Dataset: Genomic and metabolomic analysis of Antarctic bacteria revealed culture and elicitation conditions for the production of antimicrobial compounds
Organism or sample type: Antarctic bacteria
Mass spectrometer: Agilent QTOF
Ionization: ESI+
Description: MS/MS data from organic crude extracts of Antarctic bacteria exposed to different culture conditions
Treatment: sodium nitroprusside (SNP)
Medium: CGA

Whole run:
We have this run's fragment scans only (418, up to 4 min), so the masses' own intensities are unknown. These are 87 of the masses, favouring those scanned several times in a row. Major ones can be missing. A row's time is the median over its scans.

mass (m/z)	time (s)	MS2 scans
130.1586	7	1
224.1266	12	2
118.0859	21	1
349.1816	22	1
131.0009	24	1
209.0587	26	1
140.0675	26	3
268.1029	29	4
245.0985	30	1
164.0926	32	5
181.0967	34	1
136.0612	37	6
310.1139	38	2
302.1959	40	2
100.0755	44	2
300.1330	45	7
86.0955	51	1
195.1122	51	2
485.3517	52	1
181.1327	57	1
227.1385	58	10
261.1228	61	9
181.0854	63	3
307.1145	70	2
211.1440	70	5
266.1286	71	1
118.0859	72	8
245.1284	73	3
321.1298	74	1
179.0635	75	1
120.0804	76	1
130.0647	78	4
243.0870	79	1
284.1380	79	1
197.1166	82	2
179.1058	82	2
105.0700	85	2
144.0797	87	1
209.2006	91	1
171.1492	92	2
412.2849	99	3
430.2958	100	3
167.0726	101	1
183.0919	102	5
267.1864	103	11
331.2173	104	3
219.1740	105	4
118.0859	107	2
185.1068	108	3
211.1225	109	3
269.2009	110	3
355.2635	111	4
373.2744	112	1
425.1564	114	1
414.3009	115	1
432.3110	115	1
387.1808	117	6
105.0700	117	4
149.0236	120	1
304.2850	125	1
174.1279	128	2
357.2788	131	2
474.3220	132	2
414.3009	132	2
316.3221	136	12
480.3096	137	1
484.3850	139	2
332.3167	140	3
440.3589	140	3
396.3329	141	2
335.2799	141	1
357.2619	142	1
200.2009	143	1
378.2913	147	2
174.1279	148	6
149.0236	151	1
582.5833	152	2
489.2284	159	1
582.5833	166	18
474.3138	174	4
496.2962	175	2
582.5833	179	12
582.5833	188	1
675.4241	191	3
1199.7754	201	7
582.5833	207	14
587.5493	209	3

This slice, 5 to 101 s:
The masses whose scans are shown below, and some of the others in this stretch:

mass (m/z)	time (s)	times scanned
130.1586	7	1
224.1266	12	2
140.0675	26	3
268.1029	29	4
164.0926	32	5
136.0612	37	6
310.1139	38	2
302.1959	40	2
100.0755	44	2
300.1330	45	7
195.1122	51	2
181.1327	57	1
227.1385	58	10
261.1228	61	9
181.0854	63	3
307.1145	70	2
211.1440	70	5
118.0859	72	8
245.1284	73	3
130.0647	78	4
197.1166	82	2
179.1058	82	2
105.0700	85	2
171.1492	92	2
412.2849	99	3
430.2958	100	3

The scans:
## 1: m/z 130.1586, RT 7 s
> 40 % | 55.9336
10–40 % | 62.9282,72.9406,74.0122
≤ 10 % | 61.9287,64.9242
Best ion formula, uncertain: C8H20N+. Much of the strong signal is not assigned to this ion.

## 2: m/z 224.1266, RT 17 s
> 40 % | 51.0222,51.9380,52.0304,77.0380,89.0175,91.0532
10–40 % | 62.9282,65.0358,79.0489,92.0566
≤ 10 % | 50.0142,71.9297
The ion is C12H18NO3+. This scan alone may not settle the call.
Peaks: 51.0222 C4H3+ | 77.0380 C6H5+ | 91.0532 C7H7+

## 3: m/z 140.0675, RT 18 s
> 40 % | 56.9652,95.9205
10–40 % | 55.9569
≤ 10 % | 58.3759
Best ion formula, uncertain: C5H11NNaO2+. This ion alone may not settle the call. Much of the strong signal is not assigned to this ion.

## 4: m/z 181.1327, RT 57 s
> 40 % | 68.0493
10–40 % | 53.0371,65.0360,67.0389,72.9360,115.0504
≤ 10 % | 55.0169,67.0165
Likely formula C10H16N2O ([M+H]+, ion C10H17N2O+).
Peaks: 53.0371 C4H5+ | 55.0169 C3H3O+ | 67.0165 C4H3O+ | 68.0493 C4H6N+

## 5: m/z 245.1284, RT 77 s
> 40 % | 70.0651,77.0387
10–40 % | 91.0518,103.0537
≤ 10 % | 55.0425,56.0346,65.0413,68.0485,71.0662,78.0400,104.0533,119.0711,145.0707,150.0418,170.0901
[M+H]+ of C14H16N2O2; probably cyclo(L-Phe-D-Pro), O=C1NC(Cc2ccccc2)C(=O)N2CCCC12 or a near isomer.
Peaks: 68.0485 C4H6N+ | 70.0651 C4H8N+ | 77.0387 C6H5+ | 103.0537 C8H7+

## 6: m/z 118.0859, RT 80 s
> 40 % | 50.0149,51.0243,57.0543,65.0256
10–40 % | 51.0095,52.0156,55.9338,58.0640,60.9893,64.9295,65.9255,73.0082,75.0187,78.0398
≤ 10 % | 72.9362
The ion is C5H12NO2+.

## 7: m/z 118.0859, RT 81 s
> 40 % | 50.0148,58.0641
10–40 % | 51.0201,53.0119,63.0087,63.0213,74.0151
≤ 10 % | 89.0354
Best ion formula, uncertain: C5H12NO2+.
Peaks: 58.0641 C3H8N+

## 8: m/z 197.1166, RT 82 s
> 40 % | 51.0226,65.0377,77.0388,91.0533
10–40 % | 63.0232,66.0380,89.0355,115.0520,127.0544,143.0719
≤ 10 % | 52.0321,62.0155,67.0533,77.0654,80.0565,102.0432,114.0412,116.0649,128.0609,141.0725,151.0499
Likely formula C11H16O3 ([M+H]+, ion C11H17O3+).
Peaks: 51.0226 C4H3+ | 63.0232 C5H3+ | 65.0377 C5H5+ | 67.0533 C5H7+ | 77.0388 C6H5+ | 91.0533 C7H7+ | 127.0544 C10H7+

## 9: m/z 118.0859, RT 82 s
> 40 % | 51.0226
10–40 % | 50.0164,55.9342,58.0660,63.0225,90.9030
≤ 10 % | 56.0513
Best ion formula, uncertain: C5H12NO2+.
Peaks: 51.0226 C4H3+ | 58.0660 C3H8N+

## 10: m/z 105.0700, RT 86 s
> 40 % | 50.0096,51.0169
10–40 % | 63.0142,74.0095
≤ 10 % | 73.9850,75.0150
The ion is C8H9+. Much of the strong signal is not assigned to this ion.

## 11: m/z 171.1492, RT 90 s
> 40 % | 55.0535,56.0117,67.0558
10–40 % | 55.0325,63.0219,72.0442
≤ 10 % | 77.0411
Best ion formula, uncertain: C9H19N2O+.
Peaks: 55.0535 C4H7+ | 56.0117 C2H2NO+ | 63.0219 C5H3+ | 72.0442 C3H6NO+
Structure candidates for C9H18N2O [M+H]+, most likely first: 5,5-dimethyl-4-propan-2-yl-1,3-diazinan-2-one, CC(C)C1NC(=O)NCC1(C)C 0.17 | 3-Cyclohexyl-1,1-dimethylurea, CN(C)C(=O)NC1CCCCC1 0.05 | other 0.78

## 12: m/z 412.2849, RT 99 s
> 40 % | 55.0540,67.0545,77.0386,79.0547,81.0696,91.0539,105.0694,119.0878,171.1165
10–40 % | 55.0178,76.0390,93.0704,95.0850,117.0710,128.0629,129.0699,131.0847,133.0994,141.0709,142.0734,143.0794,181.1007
Tentative formulas, best first: C23H42NO3S+ 0.47. Fragments with one fitting formula: 129.0699 C10H9+, 93.0704 C7H9+, 79.0547 C6H7+, 77.0386 C6H5+, 76.0390 C2H6NO2+, 67.0545 C5H7+, 55.0540 C4H7+, 55.0178 C3H3O+.

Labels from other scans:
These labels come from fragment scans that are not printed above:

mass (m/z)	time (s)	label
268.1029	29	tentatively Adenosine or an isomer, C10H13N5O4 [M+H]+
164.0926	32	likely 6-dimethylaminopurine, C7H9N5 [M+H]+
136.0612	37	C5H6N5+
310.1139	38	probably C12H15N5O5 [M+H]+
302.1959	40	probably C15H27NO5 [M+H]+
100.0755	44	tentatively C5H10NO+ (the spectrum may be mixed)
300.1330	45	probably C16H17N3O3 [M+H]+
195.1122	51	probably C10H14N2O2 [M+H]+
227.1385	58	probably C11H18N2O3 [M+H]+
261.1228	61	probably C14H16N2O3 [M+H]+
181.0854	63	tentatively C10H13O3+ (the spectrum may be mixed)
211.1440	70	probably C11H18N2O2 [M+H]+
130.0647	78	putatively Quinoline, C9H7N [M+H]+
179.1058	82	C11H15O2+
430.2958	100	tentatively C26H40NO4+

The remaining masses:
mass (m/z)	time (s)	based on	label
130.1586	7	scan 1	tentatively C8H20N+ (the spectrum may be mixed)
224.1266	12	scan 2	probably C12H18NO3+
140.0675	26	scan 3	tentatively C5H11NNaO2+ (the spectrum may be mixed)
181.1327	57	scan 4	probably C10H16N2O [M+H]+
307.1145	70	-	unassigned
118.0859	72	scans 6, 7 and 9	probably C5H12NO2+
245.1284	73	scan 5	likely cyclo(L-Phe-D-Pro) or an isomer, C14H16N2O2 [M+H]+
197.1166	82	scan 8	probably C11H16O3 [M+H]+
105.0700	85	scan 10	probably C8H9+ (the spectrum may be mixed)
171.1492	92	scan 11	tentatively C9H19N2O+
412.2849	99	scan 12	unassigned